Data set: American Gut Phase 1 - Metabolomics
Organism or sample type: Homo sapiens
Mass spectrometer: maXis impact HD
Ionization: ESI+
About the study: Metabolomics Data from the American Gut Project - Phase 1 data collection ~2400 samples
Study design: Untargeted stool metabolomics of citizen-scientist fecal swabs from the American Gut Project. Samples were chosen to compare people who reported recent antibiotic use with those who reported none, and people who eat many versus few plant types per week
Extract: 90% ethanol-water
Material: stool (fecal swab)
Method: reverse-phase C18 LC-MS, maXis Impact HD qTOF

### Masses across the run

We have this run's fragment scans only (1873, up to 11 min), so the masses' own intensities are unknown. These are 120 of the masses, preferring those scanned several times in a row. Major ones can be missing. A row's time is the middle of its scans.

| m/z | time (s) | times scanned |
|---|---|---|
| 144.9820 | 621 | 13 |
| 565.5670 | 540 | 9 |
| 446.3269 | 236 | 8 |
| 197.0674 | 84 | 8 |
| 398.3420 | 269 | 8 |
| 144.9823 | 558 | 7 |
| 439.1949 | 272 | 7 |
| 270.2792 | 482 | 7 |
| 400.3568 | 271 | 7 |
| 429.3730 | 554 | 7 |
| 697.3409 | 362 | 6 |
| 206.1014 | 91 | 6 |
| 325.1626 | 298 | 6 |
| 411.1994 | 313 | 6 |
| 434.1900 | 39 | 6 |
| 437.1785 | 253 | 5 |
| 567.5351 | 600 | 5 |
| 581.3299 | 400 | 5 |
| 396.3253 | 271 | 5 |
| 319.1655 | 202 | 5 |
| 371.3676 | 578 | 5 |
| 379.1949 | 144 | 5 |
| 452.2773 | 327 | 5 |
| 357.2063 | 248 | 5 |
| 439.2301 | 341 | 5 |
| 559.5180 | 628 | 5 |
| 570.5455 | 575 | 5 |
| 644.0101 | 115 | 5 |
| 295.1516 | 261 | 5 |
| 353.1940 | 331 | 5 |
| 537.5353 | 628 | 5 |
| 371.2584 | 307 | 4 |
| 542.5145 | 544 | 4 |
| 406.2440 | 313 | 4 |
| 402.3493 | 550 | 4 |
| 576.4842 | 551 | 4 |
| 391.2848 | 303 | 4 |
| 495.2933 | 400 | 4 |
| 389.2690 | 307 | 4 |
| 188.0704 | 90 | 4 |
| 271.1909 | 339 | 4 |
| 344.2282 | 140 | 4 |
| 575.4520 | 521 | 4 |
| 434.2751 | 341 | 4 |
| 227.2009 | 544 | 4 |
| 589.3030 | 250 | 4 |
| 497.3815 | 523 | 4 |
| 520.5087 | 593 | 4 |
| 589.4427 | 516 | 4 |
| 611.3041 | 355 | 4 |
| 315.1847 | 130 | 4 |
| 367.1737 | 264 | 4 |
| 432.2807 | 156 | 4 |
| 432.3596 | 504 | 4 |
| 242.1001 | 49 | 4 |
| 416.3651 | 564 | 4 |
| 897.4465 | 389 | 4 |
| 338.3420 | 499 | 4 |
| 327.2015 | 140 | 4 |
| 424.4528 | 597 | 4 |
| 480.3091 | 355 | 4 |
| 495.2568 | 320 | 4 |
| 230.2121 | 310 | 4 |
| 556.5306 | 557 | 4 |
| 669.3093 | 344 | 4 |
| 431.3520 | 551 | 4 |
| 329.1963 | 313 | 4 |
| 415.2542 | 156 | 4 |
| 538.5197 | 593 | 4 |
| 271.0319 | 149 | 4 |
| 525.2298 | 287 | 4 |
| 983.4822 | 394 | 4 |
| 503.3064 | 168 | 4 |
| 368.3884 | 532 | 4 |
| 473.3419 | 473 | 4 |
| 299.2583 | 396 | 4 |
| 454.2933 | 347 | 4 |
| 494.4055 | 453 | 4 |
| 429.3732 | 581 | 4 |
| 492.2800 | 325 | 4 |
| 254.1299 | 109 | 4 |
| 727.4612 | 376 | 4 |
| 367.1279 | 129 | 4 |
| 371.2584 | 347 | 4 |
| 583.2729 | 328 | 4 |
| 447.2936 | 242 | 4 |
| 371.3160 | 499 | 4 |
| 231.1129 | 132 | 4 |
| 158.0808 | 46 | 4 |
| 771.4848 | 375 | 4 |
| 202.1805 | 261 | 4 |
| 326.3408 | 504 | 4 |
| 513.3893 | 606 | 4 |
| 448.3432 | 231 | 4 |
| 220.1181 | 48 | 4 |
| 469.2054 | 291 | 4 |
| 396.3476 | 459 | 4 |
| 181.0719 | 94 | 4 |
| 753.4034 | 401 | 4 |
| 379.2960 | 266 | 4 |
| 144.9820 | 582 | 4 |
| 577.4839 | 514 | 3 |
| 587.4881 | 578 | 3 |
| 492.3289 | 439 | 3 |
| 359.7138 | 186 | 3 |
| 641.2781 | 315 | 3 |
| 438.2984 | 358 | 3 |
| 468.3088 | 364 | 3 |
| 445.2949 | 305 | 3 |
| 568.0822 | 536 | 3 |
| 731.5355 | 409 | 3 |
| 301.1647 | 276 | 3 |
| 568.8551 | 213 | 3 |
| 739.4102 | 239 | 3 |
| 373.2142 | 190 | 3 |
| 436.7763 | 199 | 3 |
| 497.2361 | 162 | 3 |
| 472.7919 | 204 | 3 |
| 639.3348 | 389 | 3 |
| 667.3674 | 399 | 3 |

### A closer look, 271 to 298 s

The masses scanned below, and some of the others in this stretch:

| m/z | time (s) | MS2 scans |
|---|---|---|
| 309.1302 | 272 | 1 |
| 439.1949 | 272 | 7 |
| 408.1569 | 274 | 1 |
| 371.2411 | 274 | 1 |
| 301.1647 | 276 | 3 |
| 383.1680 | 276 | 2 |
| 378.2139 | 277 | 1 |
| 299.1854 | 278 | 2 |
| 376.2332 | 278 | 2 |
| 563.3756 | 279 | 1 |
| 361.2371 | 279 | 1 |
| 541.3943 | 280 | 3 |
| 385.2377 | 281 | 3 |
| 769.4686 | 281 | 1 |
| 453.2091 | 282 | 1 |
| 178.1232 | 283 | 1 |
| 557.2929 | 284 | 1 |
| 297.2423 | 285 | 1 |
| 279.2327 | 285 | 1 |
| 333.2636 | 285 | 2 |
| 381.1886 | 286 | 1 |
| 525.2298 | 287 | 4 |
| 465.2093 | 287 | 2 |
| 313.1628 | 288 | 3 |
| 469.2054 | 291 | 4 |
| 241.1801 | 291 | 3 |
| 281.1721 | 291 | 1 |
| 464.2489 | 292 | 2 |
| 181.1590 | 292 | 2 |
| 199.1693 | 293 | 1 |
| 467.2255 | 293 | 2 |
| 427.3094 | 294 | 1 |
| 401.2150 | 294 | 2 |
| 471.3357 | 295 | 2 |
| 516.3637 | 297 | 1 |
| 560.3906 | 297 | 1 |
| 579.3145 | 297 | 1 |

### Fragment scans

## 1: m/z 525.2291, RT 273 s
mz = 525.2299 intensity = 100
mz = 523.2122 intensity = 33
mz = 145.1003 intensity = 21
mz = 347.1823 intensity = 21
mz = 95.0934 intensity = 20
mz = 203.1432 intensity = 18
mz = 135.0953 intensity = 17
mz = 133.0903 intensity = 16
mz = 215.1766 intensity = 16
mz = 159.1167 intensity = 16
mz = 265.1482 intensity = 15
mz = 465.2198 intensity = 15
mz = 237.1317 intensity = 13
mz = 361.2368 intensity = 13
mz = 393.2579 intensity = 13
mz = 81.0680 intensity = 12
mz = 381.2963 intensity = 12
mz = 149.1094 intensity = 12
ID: Ion formula probably C24H38NaO11+. A better scan would help confirm this.

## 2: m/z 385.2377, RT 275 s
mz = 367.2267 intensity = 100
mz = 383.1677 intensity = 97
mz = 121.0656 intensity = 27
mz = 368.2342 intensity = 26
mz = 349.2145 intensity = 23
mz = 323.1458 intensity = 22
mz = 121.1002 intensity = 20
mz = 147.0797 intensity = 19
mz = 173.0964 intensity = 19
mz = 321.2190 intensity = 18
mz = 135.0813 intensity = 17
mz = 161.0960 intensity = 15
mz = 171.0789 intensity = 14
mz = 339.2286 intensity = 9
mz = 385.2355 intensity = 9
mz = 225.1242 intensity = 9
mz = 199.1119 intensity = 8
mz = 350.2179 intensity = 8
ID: Ion formula C24H33O4+; adduct and structure open. A better scan would help confirm this. Confidence 0.96.
Peak assignments:
- 121.0656 = C8H9O+
- 135.0813 = C9H11O+
- 147.0797 = C10H11O+
- 161.0960 = C11H13O+
- 173.0964 = C12H13O+
- 199.1119 = C14H15O+
- 367.2267 = C24H31O3+
- 368.2342 = C24H32O3+•
- 385.2355 = precursor
Chance of each structure:
- Dehydrocholic acid, CC(CCC(=O)O)C1CCC2C3C(=O)CC4CC(=O)CCC4(C)C3CC(=O)C12C as [M+H-H2O]+ (0.06)
- Lucidone A, CC(=O)C1CC(=O)C2(C)C3=C(C(=O)CC12C)C1(C)CCC(O)C(C)(C)C1CC3O as [M+H-H2O]+ (0.04)
- antheliolide B, CC1=CCCC2(CO2)C2C(CC1)C13CCC4C1C(=C(C)OC4(C)C)C(=O)OC23 as [M+H]+ (0.03)
- something else (0.87)

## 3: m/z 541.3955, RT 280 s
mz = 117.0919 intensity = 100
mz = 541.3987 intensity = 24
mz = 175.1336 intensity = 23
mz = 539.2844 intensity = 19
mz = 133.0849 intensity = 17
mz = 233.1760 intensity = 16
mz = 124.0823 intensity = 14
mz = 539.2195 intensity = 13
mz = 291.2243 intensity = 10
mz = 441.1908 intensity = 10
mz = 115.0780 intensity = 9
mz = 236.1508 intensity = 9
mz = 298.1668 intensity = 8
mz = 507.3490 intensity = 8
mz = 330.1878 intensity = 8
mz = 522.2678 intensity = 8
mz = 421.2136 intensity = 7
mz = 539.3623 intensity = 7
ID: [M+H]+ of C27H56O10, probably PPG (9), CC(O)COC(C)COC(C)COC(C)COC(C)COC(C)COC(C)COC(C)COC(C)CO. Confidence 0.82. Class: Organooxygen compounds.
Peak assignments:
- 117.0919 = C6H13O2+
- 175.1336 = C9H19O3+
- 541.3987 = precursor
Chance of each structure for C27H56O10 [M+H]+:
- PPG (9), CC(O)COC(C)COC(C)COC(C)COC(C)COC(C)COC(C)COC(C)COC(C)CO (0.82)
- something else (0.18)

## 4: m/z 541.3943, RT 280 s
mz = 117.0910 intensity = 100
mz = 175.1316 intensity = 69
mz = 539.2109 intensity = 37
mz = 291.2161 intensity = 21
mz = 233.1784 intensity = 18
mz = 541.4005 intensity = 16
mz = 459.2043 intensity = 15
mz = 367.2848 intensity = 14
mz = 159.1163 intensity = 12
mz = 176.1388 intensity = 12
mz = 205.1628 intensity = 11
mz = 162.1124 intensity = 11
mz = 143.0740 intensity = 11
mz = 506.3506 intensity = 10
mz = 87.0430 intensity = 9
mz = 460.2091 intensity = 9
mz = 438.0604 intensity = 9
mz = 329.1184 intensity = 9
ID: [M+H]+ of C27H56O10, probably PPG (9), CC(O)COC(C)COC(C)COC(C)COC(C)COC(C)COC(C)COC(C)COC(C)CO.

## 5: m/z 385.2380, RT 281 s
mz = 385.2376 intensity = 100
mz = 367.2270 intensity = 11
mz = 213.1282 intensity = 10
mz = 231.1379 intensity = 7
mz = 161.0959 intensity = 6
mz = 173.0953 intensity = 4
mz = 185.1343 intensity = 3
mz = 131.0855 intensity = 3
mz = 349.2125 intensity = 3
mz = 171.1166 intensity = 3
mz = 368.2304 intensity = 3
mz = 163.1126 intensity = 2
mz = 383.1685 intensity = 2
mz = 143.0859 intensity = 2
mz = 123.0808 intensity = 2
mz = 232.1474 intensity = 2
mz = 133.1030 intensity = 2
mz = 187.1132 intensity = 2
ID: Ion formula probably C24H33O4+. Confidence 0.85.
Peak assignments:
- 123.0808 = C8H11O+
- 131.0855 = C10H11+
- 143.0859 = C11H11+
- 161.0959 = C11H13O+
- 163.1126 = C11H15O+
- 171.1166 = C13H15+
- 173.0953 = C12H13O+
- 213.1282 = C15H17O+
- 231.1379 = C15H19O2+
- 367.2270 = C24H31O3+
- 385.2376 = precursor
Chance of each structure for C24H32O4 [M+H]+:
- CC12CCC(=O)C=C1C=CC1C2CCC2(C)C1C1CCC1C2(O)CCC(=O)O (0.21)
- CC12CCC(=O)C=C1C1CC1C1C2CCC2(O)C1C1CC1C2(C)CCC(=O)O (0.04)
- C=C1C(=C)C2C(CCC3(C)C2CCC3(O)CCC(=O)O)C2(C)CCC(=O)C=C12 (0.03)
- something else (0.72)

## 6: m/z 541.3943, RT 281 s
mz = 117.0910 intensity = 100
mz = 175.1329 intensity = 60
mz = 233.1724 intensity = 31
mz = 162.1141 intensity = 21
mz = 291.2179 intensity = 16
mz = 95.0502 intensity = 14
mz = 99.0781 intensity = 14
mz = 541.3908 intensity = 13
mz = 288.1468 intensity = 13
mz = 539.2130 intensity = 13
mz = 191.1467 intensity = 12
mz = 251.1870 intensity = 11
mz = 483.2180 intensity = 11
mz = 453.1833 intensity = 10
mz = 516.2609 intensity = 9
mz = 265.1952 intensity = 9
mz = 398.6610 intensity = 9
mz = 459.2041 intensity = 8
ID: [M+H]+ of C27H56O10, probably PPG (9), CC(O)COC(C)COC(C)COC(C)COC(C)COC(C)COC(C)COC(C)COC(C)CO. Confidence 0.83.
Peak assignments:
- 95.0502 = C6H7O+
- 117.0910 = C6H13O2+
- 175.1329 = C9H19O3+
- 265.1952 = C20H25+
- 541.3908 = precursor
Chance of each structure for C27H56O10 [M+H]+:
- PPG (9), CC(O)COC(C)COC(C)COC(C)COC(C)COC(C)COC(C)COC(C)COC(C)CO (0.83)
- something else (0.17)

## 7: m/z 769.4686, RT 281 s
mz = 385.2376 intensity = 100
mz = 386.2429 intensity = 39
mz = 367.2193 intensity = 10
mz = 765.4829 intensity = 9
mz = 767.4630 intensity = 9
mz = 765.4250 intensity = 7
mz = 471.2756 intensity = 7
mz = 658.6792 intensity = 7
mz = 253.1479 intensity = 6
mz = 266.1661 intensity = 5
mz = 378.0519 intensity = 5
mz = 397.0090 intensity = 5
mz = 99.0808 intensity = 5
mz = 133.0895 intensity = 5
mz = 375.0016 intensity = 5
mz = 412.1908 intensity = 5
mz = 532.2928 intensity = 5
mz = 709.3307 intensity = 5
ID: Ion formula probably C48H65O8+. A better scan would help confirm this. Confidence 0.80.
Peak assignments:
- 99.0808 = C6H11O+
- 385.2376 = C24H33O4+
- 471.2756 = C28H39O6+

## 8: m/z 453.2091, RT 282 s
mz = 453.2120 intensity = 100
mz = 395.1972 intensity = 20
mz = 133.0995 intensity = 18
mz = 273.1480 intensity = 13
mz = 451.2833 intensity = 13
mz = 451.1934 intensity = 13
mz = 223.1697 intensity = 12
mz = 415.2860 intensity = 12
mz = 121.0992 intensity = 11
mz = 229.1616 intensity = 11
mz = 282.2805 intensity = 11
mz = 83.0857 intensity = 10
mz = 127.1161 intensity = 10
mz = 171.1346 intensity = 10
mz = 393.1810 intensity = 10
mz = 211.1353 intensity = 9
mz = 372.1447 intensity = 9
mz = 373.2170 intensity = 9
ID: Ion formula probably C21H34NaO9+. A better scan would help confirm this.

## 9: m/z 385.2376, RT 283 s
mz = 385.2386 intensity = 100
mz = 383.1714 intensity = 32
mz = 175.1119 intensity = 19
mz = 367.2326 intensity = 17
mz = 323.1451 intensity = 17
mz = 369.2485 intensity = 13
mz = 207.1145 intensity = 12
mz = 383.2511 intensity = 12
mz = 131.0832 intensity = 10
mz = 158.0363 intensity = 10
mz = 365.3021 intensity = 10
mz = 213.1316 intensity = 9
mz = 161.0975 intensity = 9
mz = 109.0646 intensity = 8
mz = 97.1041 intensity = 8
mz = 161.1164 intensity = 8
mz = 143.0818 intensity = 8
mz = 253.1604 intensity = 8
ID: Ion formula probably C24H33O4+.

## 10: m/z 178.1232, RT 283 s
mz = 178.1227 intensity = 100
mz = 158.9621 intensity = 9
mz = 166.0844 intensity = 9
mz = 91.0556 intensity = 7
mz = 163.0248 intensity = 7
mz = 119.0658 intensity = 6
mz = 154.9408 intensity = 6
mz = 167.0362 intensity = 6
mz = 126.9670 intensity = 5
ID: Ion formula C11H16NO+; adduct and structure open. A better scan would help confirm this.

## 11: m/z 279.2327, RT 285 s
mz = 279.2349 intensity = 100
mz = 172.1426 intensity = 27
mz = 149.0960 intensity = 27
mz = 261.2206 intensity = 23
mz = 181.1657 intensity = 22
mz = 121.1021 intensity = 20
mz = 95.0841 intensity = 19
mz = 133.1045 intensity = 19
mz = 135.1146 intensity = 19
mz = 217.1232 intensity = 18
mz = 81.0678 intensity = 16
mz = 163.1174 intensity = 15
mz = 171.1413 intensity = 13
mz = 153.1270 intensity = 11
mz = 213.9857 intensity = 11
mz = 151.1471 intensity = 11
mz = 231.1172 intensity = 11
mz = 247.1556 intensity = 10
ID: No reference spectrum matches. No formula scored well. Low-mass fragments fit 149.0960 C10H13O+.

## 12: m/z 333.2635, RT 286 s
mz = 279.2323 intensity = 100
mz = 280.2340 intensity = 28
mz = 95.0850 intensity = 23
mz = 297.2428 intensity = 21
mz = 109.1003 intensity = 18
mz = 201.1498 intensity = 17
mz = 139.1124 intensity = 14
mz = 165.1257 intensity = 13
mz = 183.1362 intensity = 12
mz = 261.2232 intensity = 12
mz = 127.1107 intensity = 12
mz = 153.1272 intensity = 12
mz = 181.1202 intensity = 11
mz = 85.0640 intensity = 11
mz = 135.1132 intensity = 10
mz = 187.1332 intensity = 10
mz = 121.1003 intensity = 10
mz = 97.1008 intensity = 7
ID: Likely formula C18H36O5 ([M+H]+, ion C18H37O5+). A better scan would help confirm this. Confidence 0.72.
Peak assignments:
- 85.0640 = C5H9O+
- 95.0850 = C7H11+
- 97.1008 = C7H13+
- 109.1003 = C8H13+
- 121.1003 = C9H13+
- 139.1124 = C9H15O+
- 153.1272 = C10H17O+
- 187.1332 = C10H19O3+
- 279.2323 = C18H31O2+
- 297.2428 = C18H33O3+

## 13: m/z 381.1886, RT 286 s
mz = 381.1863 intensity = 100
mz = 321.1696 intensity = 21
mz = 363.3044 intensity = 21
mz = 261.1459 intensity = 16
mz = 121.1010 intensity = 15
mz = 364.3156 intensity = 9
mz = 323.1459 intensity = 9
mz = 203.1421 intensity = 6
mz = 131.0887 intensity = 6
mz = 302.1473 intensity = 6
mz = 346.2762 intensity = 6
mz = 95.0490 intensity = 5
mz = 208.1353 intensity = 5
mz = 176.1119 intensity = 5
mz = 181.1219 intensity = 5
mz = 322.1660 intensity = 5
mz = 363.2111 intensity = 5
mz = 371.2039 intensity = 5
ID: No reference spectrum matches. No formula scored well. Low-mass fragments fit 121.1010 C9H13+, 95.0490 C6H7O+.

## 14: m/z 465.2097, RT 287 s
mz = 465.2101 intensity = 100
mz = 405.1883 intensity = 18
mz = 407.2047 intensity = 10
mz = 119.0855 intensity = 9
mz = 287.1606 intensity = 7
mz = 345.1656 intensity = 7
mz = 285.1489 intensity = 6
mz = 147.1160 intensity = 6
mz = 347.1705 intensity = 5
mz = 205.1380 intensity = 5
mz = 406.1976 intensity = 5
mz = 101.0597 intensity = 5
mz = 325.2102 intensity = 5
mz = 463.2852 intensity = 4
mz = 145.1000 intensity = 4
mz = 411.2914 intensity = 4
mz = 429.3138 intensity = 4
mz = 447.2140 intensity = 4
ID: Ion formula probably C22H34NaO9+.

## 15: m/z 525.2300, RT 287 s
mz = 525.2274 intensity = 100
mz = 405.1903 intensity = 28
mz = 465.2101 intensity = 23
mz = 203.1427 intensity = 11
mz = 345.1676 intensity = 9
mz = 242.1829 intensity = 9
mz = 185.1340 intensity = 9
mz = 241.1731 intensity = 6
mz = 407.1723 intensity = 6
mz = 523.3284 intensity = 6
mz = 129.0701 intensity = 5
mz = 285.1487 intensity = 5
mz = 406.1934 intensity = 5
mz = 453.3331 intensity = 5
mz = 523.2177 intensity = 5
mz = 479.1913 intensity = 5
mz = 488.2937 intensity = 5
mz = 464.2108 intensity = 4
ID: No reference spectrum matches. No formula scored well. Losses from the precursor: C2H4O2 to 465.2101, C6H12O6 to 345.1676. Low-mass fragments fit 129.0701 C10H9+.

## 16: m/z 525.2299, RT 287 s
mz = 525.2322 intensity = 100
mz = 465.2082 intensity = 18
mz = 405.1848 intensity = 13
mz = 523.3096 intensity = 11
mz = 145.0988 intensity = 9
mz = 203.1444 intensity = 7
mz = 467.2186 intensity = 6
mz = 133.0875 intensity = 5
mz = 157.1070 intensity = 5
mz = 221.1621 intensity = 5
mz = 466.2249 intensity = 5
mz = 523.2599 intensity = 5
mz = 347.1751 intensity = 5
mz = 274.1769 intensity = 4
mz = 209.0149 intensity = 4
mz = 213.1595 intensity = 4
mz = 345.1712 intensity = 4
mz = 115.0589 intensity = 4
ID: Ion formula probably C24H38NaO11+. A better scan would help confirm this.

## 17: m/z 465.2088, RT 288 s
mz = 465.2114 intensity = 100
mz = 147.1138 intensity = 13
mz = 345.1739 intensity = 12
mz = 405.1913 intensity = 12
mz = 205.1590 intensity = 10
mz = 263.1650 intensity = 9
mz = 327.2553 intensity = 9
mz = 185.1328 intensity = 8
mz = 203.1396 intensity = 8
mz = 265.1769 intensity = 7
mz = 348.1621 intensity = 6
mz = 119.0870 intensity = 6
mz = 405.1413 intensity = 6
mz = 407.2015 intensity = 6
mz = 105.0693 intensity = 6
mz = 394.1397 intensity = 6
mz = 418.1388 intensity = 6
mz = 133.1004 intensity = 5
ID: Ion formula probably C22H34NaO9+. A better scan would help confirm this.

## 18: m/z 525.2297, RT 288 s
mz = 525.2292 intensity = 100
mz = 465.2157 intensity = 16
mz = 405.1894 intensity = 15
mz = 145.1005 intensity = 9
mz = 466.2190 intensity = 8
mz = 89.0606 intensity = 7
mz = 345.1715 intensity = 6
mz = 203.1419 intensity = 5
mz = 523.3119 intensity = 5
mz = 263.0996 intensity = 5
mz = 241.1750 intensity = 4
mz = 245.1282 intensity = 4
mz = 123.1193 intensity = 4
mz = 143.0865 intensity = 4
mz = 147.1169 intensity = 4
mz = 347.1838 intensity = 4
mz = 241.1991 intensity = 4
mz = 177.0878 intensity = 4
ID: Ion formula probably C24H38NaO11+. A better scan would help confirm this.

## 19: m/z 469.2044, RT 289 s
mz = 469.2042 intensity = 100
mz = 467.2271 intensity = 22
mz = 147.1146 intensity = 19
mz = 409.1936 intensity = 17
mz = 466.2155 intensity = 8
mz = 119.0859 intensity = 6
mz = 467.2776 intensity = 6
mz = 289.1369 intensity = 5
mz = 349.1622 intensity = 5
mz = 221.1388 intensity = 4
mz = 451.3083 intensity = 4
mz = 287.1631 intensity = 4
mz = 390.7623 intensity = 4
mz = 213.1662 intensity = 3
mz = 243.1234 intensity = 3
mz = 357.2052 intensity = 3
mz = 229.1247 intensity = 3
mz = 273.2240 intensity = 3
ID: Ion formula probably C21H34NaO10+.

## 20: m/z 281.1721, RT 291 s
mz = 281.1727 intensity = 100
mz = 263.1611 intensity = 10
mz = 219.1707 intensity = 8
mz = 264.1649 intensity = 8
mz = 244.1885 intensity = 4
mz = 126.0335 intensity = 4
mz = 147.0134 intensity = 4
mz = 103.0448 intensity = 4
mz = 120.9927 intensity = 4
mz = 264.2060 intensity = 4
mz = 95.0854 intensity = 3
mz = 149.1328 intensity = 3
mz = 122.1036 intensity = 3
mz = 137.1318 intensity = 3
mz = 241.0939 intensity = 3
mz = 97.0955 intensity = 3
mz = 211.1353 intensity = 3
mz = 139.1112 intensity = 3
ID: Ion formula probably C14H26NaO4+. A better scan would help confirm this.

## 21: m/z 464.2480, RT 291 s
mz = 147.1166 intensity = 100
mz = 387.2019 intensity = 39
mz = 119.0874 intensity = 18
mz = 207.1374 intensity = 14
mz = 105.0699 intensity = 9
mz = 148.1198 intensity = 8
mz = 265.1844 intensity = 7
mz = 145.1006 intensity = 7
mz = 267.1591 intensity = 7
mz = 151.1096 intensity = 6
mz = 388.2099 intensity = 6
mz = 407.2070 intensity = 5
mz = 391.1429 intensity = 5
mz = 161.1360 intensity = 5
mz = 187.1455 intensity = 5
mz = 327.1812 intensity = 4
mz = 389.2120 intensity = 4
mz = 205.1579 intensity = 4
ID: Ion formula probably C21H38NO10+. Confidence 0.66.
Peak assignments:
- 105.0699 = C8H9+
- 145.1006 = C11H13+
- 147.1166 = C11H15+
- 207.1374 = C13H19O2+
- 267.1591 = C15H23O4+
- 387.2019 = C19H31O8+

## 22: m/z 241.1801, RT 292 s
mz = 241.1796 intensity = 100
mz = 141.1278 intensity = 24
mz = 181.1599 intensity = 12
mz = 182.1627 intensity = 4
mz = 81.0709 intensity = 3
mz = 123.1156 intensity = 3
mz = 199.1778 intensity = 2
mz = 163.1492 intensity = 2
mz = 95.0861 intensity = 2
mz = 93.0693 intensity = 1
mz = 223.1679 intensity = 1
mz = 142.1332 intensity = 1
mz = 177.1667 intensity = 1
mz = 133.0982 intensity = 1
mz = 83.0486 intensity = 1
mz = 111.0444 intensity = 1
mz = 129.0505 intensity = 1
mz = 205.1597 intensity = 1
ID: Ion formula C14H25O3+; adduct and structure open. A better scan would help confirm this. Confidence 0.93.
Peak assignments:
- 81.0709 = C6H9+
- 83.0486 = C5H7O+
- 93.0693 = C7H9+
- 95.0861 = C7H11+
- 111.0444 = C6H7O2+
- 141.1278 = C9H17O+
- 163.1492 = C12H19+
- 205.1597 = C14H21O+
- 241.1796 = precursor

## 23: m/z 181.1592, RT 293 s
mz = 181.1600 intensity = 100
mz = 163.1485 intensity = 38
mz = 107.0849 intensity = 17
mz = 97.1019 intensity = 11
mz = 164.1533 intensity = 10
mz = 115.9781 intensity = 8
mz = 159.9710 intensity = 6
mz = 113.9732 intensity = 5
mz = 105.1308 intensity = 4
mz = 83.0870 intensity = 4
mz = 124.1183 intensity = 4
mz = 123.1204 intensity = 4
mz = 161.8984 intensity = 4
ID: Ion formula C12H21O+; adduct and structure open. A better scan would help confirm this. Confidence 0.98.
Peak assignments:
- 97.1019 = C7H13+
- 107.0849 = C8H11+
- 163.1485 = C12H19+
- 181.1600 = precursor

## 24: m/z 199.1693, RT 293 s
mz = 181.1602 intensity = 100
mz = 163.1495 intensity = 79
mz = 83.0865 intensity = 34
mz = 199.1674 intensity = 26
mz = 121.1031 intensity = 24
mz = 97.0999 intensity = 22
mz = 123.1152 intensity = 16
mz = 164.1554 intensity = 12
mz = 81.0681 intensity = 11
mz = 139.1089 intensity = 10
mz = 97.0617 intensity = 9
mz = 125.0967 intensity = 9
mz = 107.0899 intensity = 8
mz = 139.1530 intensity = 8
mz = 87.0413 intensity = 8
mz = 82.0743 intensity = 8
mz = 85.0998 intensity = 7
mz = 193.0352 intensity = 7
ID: Ion formula C12H23O2+; adduct and structure open. A better scan would help confirm this.

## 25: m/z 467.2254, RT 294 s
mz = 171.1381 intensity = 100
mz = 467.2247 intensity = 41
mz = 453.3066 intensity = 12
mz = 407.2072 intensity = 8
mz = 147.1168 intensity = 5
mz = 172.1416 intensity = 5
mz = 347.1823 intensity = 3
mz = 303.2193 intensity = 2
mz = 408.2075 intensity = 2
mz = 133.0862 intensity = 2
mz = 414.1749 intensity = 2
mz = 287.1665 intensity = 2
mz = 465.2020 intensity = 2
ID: Ion formula probably C22H36NaO9+. A better scan would help confirm this. Confidence 0.79.
Peak assignments:
- 147.1168 = C11H15+
- 171.1381 = C10H19O2+
- 407.2072 = C22H31O7+
- 467.2247 = precursor

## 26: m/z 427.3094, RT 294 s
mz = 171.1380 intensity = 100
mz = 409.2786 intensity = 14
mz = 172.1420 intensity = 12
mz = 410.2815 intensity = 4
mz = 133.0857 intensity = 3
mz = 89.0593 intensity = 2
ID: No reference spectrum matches. Ranked ion formulas (unconfirmed): C22H43N4O2S+, score 0.25. Low-mass fragments fit 171.1380 C10H19O2+.

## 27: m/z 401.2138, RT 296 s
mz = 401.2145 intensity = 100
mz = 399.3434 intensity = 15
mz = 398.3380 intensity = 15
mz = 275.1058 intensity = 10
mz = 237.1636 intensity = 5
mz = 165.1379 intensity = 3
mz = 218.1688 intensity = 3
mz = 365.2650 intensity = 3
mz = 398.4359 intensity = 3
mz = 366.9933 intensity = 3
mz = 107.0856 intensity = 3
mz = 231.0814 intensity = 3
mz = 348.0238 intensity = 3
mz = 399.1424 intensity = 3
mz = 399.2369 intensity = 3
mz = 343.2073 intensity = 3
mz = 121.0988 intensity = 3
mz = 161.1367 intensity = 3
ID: Ion formula probably C18H34NaO8+. A better scan would help confirm this.

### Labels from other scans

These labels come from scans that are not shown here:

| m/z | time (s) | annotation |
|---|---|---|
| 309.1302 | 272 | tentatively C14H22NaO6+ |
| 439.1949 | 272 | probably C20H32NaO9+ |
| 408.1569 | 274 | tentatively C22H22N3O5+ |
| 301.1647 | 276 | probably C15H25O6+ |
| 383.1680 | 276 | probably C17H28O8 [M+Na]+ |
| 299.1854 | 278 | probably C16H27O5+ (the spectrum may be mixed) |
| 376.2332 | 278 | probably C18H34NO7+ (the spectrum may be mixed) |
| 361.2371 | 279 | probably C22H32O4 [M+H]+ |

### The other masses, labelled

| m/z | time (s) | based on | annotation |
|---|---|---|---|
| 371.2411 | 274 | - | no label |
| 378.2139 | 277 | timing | probably [M+NH4]+ of the molecule that gives 383.1680 (C17H28O8) |
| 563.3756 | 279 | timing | probably [M+Na]+ of the molecule that gives 541.3943 (likely PPG (9)), usually a lab contaminant |
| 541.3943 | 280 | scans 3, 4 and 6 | likely PPG (9), C27H56O10 [M+H]+, usually a lab contaminant |
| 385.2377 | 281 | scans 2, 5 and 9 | probably C24H33O4+ |
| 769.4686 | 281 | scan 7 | tentatively C48H65O8+ |
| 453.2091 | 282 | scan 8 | tentatively C21H34NaO9+ |
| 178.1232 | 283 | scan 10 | probably C11H16NO+ |
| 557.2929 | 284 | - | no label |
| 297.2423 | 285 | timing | probably [M+H-2H2O]+ of the molecule that gives 333.2636 (C18H36O5) |
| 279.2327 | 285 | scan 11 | no label |
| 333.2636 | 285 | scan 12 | probably C18H36O5 [M+H]+ |
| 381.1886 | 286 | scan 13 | no label |
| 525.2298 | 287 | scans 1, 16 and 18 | tentatively C24H38NaO11+ |
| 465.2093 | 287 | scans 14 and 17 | tentatively C22H34NaO9+ |
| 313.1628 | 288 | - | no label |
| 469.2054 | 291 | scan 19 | tentatively C21H34NaO10+ |
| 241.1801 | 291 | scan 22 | probably C14H25O3+ |
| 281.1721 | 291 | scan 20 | tentatively C14H26NaO4+ |
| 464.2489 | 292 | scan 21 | tentatively C21H38NO10+ |
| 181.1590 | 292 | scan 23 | probably C12H21O+ |
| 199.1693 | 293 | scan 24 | probably C12H23O2+ |
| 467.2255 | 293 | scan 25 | tentatively C22H36NaO9+ |
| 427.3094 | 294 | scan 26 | no label |
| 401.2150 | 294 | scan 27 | tentatively C18H34NaO8+ |
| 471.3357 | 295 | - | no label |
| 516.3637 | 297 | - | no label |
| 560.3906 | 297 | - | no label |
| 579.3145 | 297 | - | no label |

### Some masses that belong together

- At 276 s, 2 masses probably come from one molecule, C17H28O8: 383.1680 [M+Na]+ and 378.2139 [M+NH4]+.
- At 280 s, 2 masses probably come from one molecule, likely PPG (9) (C27H56O10), usually a lab contaminant: 541.3943 [M+H]+ and 563.3756 [M+Na]+.
- At 285 s, 2 masses probably come from one molecule, C18H36O5: 333.2636 [M+H]+ and 297.2423 [M+H-2H2O]+.